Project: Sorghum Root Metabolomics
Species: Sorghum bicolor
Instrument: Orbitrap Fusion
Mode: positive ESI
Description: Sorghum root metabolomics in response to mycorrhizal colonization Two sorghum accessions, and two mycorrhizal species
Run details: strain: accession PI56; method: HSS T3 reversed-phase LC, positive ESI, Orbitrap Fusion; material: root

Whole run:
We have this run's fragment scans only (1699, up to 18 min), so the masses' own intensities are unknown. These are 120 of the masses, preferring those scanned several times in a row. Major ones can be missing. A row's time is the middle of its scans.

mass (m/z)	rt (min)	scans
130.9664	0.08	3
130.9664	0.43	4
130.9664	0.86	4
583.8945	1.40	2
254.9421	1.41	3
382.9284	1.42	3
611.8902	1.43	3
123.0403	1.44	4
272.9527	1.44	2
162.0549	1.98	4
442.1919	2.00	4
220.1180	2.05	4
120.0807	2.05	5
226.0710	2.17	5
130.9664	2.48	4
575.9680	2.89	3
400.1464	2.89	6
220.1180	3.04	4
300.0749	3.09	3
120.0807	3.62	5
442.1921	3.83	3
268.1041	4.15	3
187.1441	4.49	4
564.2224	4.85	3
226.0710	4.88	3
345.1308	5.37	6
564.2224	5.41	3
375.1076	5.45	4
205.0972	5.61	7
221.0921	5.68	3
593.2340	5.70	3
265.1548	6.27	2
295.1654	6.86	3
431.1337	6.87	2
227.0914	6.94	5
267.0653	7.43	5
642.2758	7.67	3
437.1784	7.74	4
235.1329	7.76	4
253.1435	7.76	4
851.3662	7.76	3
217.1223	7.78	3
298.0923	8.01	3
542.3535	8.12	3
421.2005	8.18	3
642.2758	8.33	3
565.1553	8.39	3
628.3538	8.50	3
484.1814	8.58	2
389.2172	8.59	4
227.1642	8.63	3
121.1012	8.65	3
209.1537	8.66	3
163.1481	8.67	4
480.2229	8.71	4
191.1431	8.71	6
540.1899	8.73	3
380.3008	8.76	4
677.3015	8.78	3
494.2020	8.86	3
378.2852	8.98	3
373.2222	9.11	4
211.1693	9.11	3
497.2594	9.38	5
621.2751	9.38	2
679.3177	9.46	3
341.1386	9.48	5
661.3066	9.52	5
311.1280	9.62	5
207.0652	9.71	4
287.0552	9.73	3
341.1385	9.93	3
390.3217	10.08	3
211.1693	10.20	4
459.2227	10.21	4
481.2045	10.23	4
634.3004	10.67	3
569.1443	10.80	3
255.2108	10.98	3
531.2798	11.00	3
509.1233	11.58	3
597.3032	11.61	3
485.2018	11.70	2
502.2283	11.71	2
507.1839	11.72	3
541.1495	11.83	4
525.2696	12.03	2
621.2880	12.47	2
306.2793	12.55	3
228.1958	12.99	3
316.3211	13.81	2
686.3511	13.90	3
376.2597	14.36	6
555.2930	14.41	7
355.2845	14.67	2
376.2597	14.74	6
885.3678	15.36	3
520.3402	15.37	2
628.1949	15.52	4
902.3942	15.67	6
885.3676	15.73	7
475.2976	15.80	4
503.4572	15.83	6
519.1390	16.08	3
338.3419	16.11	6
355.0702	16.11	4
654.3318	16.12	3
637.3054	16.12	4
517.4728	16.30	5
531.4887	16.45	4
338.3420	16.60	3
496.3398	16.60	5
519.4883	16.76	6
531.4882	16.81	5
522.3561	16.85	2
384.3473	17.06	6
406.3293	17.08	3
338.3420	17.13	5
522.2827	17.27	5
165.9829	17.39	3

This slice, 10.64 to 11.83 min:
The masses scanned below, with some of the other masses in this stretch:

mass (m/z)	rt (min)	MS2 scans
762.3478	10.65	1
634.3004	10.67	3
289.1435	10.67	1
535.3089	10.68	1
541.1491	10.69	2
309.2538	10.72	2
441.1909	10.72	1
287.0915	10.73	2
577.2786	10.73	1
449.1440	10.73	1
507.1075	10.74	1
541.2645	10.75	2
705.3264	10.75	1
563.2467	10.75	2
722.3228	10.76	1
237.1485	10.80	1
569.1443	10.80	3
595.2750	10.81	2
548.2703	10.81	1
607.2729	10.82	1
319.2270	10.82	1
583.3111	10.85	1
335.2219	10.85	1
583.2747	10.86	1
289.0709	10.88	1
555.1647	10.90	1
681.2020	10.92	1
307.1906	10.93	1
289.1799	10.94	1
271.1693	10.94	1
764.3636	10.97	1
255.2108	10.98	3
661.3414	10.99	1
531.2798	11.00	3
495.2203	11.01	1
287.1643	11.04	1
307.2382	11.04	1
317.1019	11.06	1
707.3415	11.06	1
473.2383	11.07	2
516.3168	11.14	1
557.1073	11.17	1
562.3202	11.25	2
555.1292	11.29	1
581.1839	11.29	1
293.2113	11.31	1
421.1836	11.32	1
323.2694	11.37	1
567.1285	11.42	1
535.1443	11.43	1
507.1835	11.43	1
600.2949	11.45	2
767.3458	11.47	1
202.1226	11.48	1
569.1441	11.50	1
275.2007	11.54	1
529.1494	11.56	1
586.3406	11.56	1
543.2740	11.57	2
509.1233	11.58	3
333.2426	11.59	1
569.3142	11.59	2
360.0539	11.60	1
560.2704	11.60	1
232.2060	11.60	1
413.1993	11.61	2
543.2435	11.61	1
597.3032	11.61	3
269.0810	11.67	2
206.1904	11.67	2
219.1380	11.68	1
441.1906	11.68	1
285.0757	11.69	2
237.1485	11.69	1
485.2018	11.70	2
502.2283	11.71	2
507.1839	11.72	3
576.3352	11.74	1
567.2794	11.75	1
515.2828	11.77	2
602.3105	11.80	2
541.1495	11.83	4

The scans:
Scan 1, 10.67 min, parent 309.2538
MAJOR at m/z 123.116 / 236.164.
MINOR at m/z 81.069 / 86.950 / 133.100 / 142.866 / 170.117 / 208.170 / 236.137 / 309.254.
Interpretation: Ion C18H33N2O2+, likely [M+H]+ of C18H32N2O2; structure open.
Peaks: 123.116 C9H15+; 170.117 C9H16NO2+; 236.164 C14H22NO2+ (loss of C4H11N); 309.254 C18H33N2O2+ precursor

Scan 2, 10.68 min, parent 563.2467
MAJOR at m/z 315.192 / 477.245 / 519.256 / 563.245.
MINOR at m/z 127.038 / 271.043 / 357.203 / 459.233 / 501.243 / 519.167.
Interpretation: Level 3: related to the [M+Na]+ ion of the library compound, C=C1CCC2C(C)(COC3OC(COC(=O)CC(=O)O)C(O)C(O)C3O)CCCC2(C)C1CCC1=CCOC1=O, with -C2H2 (-26.0157 Da). (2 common, 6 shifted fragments) Likely C27H40O11, observed as [M+Na]+. Reads as C2H2 fewer. Treat the relationship as a lead only.
Peaks: 127.038 C6H7O3+; 271.043 C11H11O8+; 315.192 C18H28NaO3+; 357.203 C20H30NaO4+; 459.233 C24H36NaO7+; 477.245 C24H38NaO8+ (loss of C3H2O3); 519.256 C26H40NaO9+ (loss of CO2); 563.245 C27H40NaO11+ precursor

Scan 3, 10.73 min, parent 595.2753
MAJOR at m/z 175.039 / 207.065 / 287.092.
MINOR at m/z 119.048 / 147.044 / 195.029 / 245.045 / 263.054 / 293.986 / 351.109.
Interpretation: Composition C30H43O12+; not identified further.
Peaks: 175.039 C10H7O3+; 207.065 C11H11O4+; 263.054 C13H11O6+

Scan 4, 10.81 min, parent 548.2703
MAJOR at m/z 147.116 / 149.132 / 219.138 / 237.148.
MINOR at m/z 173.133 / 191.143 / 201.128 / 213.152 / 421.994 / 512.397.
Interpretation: Ion C25H42NO12+, likely [M+NH4]+ of C25H38O12; structure open.
Peaks: 147.116 C11H15+; 149.132 C11H17+; 173.133 C13H17+; 191.143 C13H19O+; 219.138 C14H19O2+; 237.148 C14H21O3+

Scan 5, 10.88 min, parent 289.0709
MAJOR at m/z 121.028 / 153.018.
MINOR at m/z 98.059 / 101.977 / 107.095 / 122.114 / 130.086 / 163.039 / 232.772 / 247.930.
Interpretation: Ion C15H13O6+, likely [M+H]+ of C15H12O6; structure open.
Peaks: 121.028 C7H5O2+; 153.018 C7H5O4+; 163.039 C9H7O3+
Ranked candidates for C15H12O6 [M+H]+: 2,4,4',6-tetrahydroxydibenzoylmethane, O=C(CC(=O)c1c(O)cc(O)cc1O)c1ccc(O)cc1 0.14; O=C1C=C(O)C2=C(O)CC(O)(c3ccc(O)cc3)OC2=C1 0.14; not listed 0.72

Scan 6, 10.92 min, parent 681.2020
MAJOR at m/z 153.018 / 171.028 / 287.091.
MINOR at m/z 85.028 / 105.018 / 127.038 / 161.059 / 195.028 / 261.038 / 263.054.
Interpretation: Composition C31H37O17+; not identified further. Likely class: Flavonoids.
Peaks: 85.028 C4H5O2+; 105.018 C3H5O4+; 127.038 C6H7O3+; 153.018 C7H5O4+; 161.059 C10H9O2+; 171.028 C7H7O5+; 195.028 C9H7O5+; 261.038 C13H9O6+; 263.054 C13H11O6+; 287.091 C16H15O5+

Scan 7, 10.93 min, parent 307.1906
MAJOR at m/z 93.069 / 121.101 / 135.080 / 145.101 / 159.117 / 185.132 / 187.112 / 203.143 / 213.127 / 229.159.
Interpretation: Composition C18H27O4+; not identified further.
Peaks: 93.069 C7H9+; 121.101 C9H13+; 135.080 C9H11O+; 145.101 C11H13+; 159.117 C12H15+; 185.132 C14H17+; 187.112 C13H15O+; 203.143 C14H19O+; 213.127 C15H17O+; 229.159 C16H21O+ (loss of C2H6O3)

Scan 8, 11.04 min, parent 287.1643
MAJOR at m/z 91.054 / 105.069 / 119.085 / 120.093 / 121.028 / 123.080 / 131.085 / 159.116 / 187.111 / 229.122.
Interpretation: Composition C18H23O3+; not identified further.
Peaks: 91.054 C7H7+; 105.069 C8H9+; 119.085 C9H11+; 120.093 C9H12+•; 121.028 C7H5O2+; 123.080 C8H11O+; 131.085 C10H11+; 159.116 C12H15+; 187.111 C13H15O+; 229.122 C15H17O2+ (loss of C3H6O)

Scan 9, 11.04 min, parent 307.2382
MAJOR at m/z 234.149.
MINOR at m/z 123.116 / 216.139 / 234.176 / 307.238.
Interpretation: Composition C18H31N2O2+; not identified further.
Peaks: 123.116 C9H15+; 234.149 C14H20NO2+ (loss of C4H11N); 307.238 C18H31N2O2+ precursor
Ranked candidates for C18H30N2O2 [M+H]+: CC1CCC2C(=O)N(C3CC(C)(C)NC(C)(C)C3)C(=O)C2C1 0.23; CC1CCCc2c1c(O)n(C1CC(C)(C)NC(C)(C)C1)c2O 0.06; not listed 0.71

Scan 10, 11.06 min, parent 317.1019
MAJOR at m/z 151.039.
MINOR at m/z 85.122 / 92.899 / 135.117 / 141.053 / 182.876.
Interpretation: Tentative composition C17H17O6+.
Peaks: 151.039 C8H7O3+

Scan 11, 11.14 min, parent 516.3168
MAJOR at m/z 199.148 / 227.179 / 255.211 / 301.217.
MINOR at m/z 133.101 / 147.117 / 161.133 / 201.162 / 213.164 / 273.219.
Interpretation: Ion C26H46NO9+, likely [M+NH4]+ of C26H42O9; structure open.
Peaks: 133.101 C10H13+; 147.117 C11H15+; 161.133 C12H17+; 199.148 C15H19+; 227.179 C17H23+; 255.211 C19H27+

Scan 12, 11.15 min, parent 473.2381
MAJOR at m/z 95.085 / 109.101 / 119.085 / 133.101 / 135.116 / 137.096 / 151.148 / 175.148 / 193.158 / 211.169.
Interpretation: Composition C23H37O10+; not identified further.
Peaks: 95.085 C7H11+; 109.101 C8H13+; 119.085 C9H11+; 133.101 C10H13+; 135.116 C10H15+; 137.096 C9H13O+; 151.148 C11H19+; 175.148 C13H19+; 193.158 C13H21O+; 211.169 C13H23O2+

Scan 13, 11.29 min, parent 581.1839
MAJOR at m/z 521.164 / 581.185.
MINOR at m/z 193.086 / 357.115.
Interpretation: Ion C25H34NaO14+, likely [M+Na]+ of C25H34O14; structure open.
Peaks: 193.086 C11H13O3+; 357.115 C14H22NaO9+; 521.164 C25H29O12+; 581.185 C25H34NaO14+ precursor

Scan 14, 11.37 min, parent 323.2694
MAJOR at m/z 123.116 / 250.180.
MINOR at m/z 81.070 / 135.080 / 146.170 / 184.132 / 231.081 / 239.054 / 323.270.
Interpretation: Ion C19H35N2O2+, likely [M+H]+ of C19H34N2O2; structure open.
Peaks: 81.070 C6H9+; 123.116 C9H15+; 184.132 C10H18NO2+; 250.180 C15H24NO2+ (loss of C4H11N); 323.270 C19H35N2O2+ precursor
Ranked candidates for C19H34N2O2 [M+H]+: CCC(C)Cc1c(C)c(O)n(C2CC(C)(C)NC(C)(C)C2)c1O 0.26; CCCCCCC1CC(=O)N(C2CC(C)(C)NC(C)(C)C2)C1=O (in silico) 0.13; CCC(C)C1C(=O)N(C2CC(C)(C)NC(C)(C)C2)C(=O)C1(C)C 0.04; not listed 0.57

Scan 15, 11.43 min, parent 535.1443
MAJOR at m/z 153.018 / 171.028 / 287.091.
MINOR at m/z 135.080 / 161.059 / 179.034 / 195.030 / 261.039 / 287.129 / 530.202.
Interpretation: Composition C25H27O13+; not identified further. Likely class: Flavonoids.
Peaks: 135.080 C9H11O+; 153.018 C7H5O4+; 161.059 C10H9O2+; 171.028 C7H7O5+; 179.034 C9H7O4+; 287.091 C16H15O5+

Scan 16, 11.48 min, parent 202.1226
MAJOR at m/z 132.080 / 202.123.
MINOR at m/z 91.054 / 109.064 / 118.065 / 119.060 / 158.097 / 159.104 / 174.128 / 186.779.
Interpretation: Composition C13H16NO+; not identified further.
Peaks: 91.054 C7H7+; 109.064 C7H9O+ (loss of C6H7N); 118.065 C8H8N+ (loss of C5H8O); 132.080 C9H10N+ (loss of C4H6O); 158.097 C11H12N+ (loss of C2H4O); 174.128 C12H16N+ (loss of CO); 202.123 C13H16NO+ precursor

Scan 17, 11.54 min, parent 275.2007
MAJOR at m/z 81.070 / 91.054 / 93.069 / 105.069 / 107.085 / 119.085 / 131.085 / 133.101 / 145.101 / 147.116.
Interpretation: Composition C18H27O2+; not identified further. Likely class: Fatty Acyls.
Peaks: 81.070 C6H9+; 91.054 C7H7+; 93.069 C7H9+; 105.069 C8H9+; 107.085 C8H11+; 119.085 C9H11+; 131.085 C10H11+; 133.101 C10H13+; 145.101 C11H13+; 147.116 C11H15+

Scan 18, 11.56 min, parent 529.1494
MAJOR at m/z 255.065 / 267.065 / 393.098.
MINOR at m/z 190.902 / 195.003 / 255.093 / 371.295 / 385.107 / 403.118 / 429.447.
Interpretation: Ion C30H25O9+, likely [M+H]+ of C30H24O9; structure open.
Peaks: 255.065 C15H11O4+; 267.065 C16H11O4+; 385.107 C24H17O5+
Ranked candidates for C30H24O9 [M+H]+: Mahuannin D, Oc1ccc(C2Oc3c(c(O)cc4c3C3CC(c5ccc(O)cc5)(Oc5cc(O)cc(O)c53)O4)CC2O)cc1 0.25; Oc1ccc(C2Oc3c(cc(O)c4c3C3CC(c5ccc(O)cc5)(Oc5cc(O)cc(O)c53)O4)CC2O)cc1 (in silico) 0.06; not listed 0.69

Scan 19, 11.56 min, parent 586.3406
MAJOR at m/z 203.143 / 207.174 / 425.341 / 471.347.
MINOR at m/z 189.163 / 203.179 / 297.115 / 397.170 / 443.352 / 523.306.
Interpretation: Ion C30H52NO8S+, likely [M+NH4]+ of C30H48O8S; structure open. Likely class: Prenol lipids.
Peaks: 189.163 C14H21+; 203.143 C14H19O+; 203.179 C15H23+; 207.174 C14H23O+; 297.115 C15H21O4S+; 425.341 C29H45O2+; 443.352 C29H47O3+; 523.306 C29H47O6S+ (loss of CH5NO2)

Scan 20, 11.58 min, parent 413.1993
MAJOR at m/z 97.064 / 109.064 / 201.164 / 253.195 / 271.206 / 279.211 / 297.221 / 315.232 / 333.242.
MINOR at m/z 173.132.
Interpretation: Ion C21H33O6S+, likely [M+H]+ of C21H32O6S; structure open. Likely class: Steroids and steroid derivatives.
Peaks: 97.064 C6H9O+; 109.064 C7H9O+; 173.132 C13H17+; 201.164 C15H21+; 253.195 C19H25+; 271.206 C19H27O+

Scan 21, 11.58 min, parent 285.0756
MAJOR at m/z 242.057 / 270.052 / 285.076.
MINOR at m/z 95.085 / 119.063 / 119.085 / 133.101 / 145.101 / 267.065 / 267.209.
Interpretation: Ion C16H13O5+, likely [M+H]+ of C16H12O5; structure open. A better scan would help confirm this.
Peaks: 242.057 C14H10O4+•; 267.065 C16H11O4+ (loss of H2O); 270.052 C15H10O5+•; 285.076 C16H13O5+ precursor
Ranked candidates: Obtusifolin, COc1c(O)c(C)cc2c1C(=O)c1c(O)cccc1C2=O as [M+H]+ 0.27; 2-(3-hydroxy-4-methoxyphenyl)chromenylium-5,7-diol, COc1ccc(-c2ccc3c(O)cc(O)cc3[o+]2)cc1O as [M]+ 0.05; Glycitein, COc1cc2c(=O)c(-c3ccc(O)cc3)coc2cc1O as [M+H]+ 0.03; not listed 0.65

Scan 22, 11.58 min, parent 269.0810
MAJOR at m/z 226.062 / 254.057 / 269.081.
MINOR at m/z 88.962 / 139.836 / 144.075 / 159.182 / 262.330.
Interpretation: Ion C16H13O4+, likely [M+H]+ of C16H12O4; structure open. Likely class: Flavonoids.
Peaks: 226.062 C14H10O3+•; 254.057 C15H10O4+•; 269.081 C16H13O4+ precursor
Ranked candidates for C16H12O4 [M+H]+: Tectochrysin, COc1cc(O)c2c(=O)cc(-c3ccccc3)oc2c1 0.12; Trigraecum, COc1cc2c(=O)cc(-c3ccccc3)oc2cc1O 0.03; not listed 0.85

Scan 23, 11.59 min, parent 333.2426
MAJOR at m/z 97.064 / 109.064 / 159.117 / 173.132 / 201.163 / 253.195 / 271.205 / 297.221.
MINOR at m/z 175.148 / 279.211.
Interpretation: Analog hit: 17alpha-hydroxyprogesterone | CC(=O)C1(O)CCC2C3CC=C4CC(=O)CCC4(C)C3CCC21C | [M+H]+ | delta +2.0157 | +H2. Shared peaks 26, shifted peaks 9. That gives C21H32O3 ([M+H]+). Reads as two more hydrogens (a reduced form). The link is tentative.
Peaks: 97.064 C6H9O+; 109.064 C7H9O+; 159.117 C12H15+; 173.132 C13H17+; 175.148 C13H19+; 201.163 C15H21+; 253.195 C19H25+; 271.205 C19H27O+ (loss of C2H6O2); 297.221 C21H29O+ (loss of 2 H2O)

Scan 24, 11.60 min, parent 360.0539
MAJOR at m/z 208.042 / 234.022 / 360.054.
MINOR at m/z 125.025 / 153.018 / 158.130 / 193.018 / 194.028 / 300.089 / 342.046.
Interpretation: Ion C17H14NO6S+, likely [M+H]+ of C17H13NO6S; structure open.
Peaks: 153.018 C7H5O4+; 208.042 C10H10NO2S+; 234.022 C11H8NO3S+; 360.054 C17H14NO6S+ precursor

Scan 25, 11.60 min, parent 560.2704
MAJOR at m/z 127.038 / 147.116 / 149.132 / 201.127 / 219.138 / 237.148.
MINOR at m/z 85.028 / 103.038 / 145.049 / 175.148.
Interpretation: Ion C26H42NO12+, likely [M+NH4]+ of C26H38O12; structure open.
Peaks: 85.028 C4H5O2+; 103.038 C4H7O3+; 127.038 C6H7O3+; 145.049 C6H9O4+; 147.116 C11H15+; 149.132 C11H17+; 175.148 C13H19+; 201.127 C14H17O+; 219.138 C14H19O2+; 237.148 C14H21O3+

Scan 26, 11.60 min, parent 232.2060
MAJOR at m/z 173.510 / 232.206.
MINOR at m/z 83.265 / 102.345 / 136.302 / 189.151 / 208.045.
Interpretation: Tentative composition C16H26N+. A better scan would help confirm this.

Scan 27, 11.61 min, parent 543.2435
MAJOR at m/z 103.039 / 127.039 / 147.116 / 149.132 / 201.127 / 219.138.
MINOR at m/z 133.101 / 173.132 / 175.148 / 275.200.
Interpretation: Elutes with scan 25, and together they fit one molecule, C26H38O12, as [M+NH4]+ there and [M+H]+ here. The ion is then C26H39O12+.
Peaks: 103.039 C4H7O3+; 127.039 C6H7O3+; 133.101 C10H13+; 147.116 C11H15+; 149.132 C11H17+; 173.132 C13H17+; 175.148 C13H19+; 201.127 C14H17O+; 219.138 C14H19O2+; 275.200 C18H27O2+

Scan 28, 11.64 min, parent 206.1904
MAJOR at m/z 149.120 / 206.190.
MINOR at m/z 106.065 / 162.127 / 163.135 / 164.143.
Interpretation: Ion C14H24N+, likely [M+H]+ of C14H23N; structure open.
Peaks: 106.065 C7H8N+; 149.120 C10H15N+•; 162.127 C11H16N+ (loss of C3H8); 163.135 C11H17N+•; 164.143 C11H18N+ (loss of C3H6); 206.190 C14H24N+ precursor

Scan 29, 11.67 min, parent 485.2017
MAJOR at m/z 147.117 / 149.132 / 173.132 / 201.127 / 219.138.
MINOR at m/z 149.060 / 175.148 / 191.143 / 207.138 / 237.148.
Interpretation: Composition C23H33O11+; not identified further.
Peaks: 147.117 C11H15+; 149.060 C9H9O2+; 149.132 C11H17+; 173.132 C13H17+; 175.148 C13H19+; 191.143 C13H19O+; 201.127 C14H17O+; 207.138 C13H19O2+; 219.138 C14H19O2+; 237.148 C14H21O3+

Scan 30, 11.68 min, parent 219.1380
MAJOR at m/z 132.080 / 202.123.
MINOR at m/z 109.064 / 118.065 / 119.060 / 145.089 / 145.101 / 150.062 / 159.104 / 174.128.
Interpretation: Composition C14H19O2+; not identified further. A better scan would help confirm this. Much of the strong signal is not assigned to this ion.

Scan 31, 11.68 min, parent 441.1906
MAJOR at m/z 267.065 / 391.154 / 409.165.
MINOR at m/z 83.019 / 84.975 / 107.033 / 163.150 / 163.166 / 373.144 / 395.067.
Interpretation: Ion C25H29O7+, likely [M+H]+ of C25H28O7; structure open.
Peaks: 267.065 C16H11O4+; 391.154 C24H23O5+

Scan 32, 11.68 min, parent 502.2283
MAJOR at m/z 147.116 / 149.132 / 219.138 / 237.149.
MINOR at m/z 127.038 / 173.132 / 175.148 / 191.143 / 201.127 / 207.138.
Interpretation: Ion C23H36NO11+, likely [M+NH4]+ of C23H32O11; structure open.
Peaks: 127.038 C6H7O3+; 147.116 C11H15+; 149.132 C11H17+; 173.132 C13H17+; 175.148 C13H19+; 191.143 C13H19O+; 201.127 C14H17O+; 207.138 C13H19O2+; 219.138 C14H19O2+; 237.149 C14H21O3+

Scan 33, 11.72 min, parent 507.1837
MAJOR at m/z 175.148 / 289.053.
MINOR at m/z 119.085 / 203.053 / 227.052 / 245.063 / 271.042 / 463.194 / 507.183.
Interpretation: Comes out with scan 32, and the two masses fit one molecule, C23H32O11, as [M+NH4]+ there and [M+Na]+ here. That would make the ion C23H32NaO11+.
Peaks: 175.148 C13H19+; 245.063 C8H14NaO7+; 289.053 C9H14NaO9+; 507.183 C23H32NaO11+ precursor

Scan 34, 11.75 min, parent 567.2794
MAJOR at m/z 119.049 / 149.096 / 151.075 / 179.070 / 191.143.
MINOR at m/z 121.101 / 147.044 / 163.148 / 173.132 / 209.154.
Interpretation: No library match. No formula scored well. By mass alone: 173.132 C13H17+, 151.075 C9H11O2+, 149.096 C10H13O+, 121.101 C9H13+.

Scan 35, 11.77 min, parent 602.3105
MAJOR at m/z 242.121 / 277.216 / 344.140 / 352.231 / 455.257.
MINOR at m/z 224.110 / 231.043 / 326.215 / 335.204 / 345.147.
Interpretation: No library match. No formula scored well.

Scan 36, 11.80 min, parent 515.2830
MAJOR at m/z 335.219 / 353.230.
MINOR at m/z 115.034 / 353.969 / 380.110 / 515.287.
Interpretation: Tentative composition C24H44NaO10+.
Peaks: 353.230 C18H34NaO5+; 515.287 C24H44NaO10+ precursor

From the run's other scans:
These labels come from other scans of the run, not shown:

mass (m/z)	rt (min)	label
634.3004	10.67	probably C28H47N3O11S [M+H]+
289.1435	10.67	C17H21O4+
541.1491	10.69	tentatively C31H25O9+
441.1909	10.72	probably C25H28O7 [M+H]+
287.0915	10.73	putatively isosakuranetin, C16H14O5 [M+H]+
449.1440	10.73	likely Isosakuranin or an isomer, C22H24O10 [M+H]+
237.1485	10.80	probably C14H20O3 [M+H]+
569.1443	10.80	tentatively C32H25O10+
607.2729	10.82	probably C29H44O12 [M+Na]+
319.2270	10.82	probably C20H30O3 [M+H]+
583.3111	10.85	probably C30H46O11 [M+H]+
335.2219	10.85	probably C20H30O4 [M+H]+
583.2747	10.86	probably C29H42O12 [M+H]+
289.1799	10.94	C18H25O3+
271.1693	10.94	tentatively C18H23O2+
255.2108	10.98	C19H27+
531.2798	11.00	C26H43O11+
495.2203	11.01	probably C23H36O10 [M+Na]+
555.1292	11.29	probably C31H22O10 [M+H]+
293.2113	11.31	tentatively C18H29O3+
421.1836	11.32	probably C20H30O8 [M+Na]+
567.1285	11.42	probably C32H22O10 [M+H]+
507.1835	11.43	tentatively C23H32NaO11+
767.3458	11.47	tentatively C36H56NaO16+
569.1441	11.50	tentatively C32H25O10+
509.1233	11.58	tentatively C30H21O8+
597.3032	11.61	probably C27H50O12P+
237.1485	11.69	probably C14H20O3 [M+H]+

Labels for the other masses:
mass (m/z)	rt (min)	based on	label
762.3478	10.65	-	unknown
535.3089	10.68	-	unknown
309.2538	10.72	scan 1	probably C18H32N2O2 [M+H]+
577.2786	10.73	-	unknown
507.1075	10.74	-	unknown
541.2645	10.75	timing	probably [M+H]+ of the molecule that gives 563.2467 (C27H40O11)
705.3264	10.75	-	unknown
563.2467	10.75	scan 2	probably C27H40O11 [M+Na]+
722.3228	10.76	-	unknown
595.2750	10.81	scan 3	C30H43O12+
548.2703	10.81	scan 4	probably C25H38O12 [M+NH4]+
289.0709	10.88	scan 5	probably C15H12O6 [M+H]+
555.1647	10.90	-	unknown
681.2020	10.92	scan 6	C31H37O17+
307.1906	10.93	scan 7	C18H27O4+
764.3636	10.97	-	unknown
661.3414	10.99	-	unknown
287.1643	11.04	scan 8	C18H23O3+
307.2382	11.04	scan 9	C18H31N2O2+
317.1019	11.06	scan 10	tentatively C17H17O6+
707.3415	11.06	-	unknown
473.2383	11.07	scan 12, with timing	probably [M+H]+ of the molecule that gives 495.2203 (C23H36O10)
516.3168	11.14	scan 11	probably C26H42O9 [M+NH4]+
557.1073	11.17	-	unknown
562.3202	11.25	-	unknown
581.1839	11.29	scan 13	probably C25H34O14 [M+Na]+
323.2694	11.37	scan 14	probably C19H34N2O2 [M+H]+
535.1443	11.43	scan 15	C25H27O13+
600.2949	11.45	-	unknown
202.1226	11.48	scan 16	C13H16NO+
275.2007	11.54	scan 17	C18H27O2+
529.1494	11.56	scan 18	probably C30H24O9 [M+H]+
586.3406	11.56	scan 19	probably C30H48O8S [M+NH4]+
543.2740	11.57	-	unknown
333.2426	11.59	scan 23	probably C21H32O3 [M+H]+
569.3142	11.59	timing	probably [M+H]+ of the molecule that gives 586.3406 (C30H48O8S)
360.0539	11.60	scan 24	probably C17H13NO6S [M+H]+
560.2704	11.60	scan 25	probably C26H38O12 [M+NH4]+
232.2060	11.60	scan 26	tentatively C16H26N+
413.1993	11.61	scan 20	probably C21H32O6S [M+H]+
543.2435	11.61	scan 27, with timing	probably [M+H]+ of the molecule that gives 560.2704 (C26H38O12)
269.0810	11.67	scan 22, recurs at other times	probably C16H12O4 [M+H]+ (perhaps background, or a peak's tail)
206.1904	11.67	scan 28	probably C14H23N [M+H]+
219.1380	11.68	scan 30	probably C14H19O2+ (the spectrum may be mixed)
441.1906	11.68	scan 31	probably C25H28O7 [M+H]+
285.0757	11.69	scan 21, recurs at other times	probably C16H12O5 [M+H]+ (perhaps background, or a peak's tail)
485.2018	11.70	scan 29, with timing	probably [M+H]+ of the molecule that gives 502.2283 (C23H32O11)
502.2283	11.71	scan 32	probably C23H32O11 [M+NH4]+
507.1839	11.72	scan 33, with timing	probably [M+Na]+ of the molecule that gives 502.2283 (C23H32O11)
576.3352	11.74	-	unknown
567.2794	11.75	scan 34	unknown
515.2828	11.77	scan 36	tentatively C24H44NaO10+
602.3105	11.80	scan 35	unknown
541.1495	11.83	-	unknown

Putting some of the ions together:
- At 10.75 min, 2 masses probably come from one molecule, C27H40O11: 563.2467 [M+Na]+ and 541.2645 [M+H]+.
- At 11.01 min, 2 masses probably come from one molecule, C23H36O10: 495.2203 [M+Na]+ and 473.2383 [M+H]+.
- At 11.56 min, 2 masses probably come from one molecule, C30H48O8S: 586.3406 [M+NH4]+ and 569.3142 [M+H]+.
- At 11.60 min, 2 masses probably come from one molecule, C26H38O12: 560.2704 [M+NH4]+ and 543.2435 [M+H]+.
- At 11.71 min, 3 masses probably come from one molecule, C23H32O11: 502.2283 [M+NH4]+, 485.2018 [M+H]+ and 507.1839 [M+Na]+.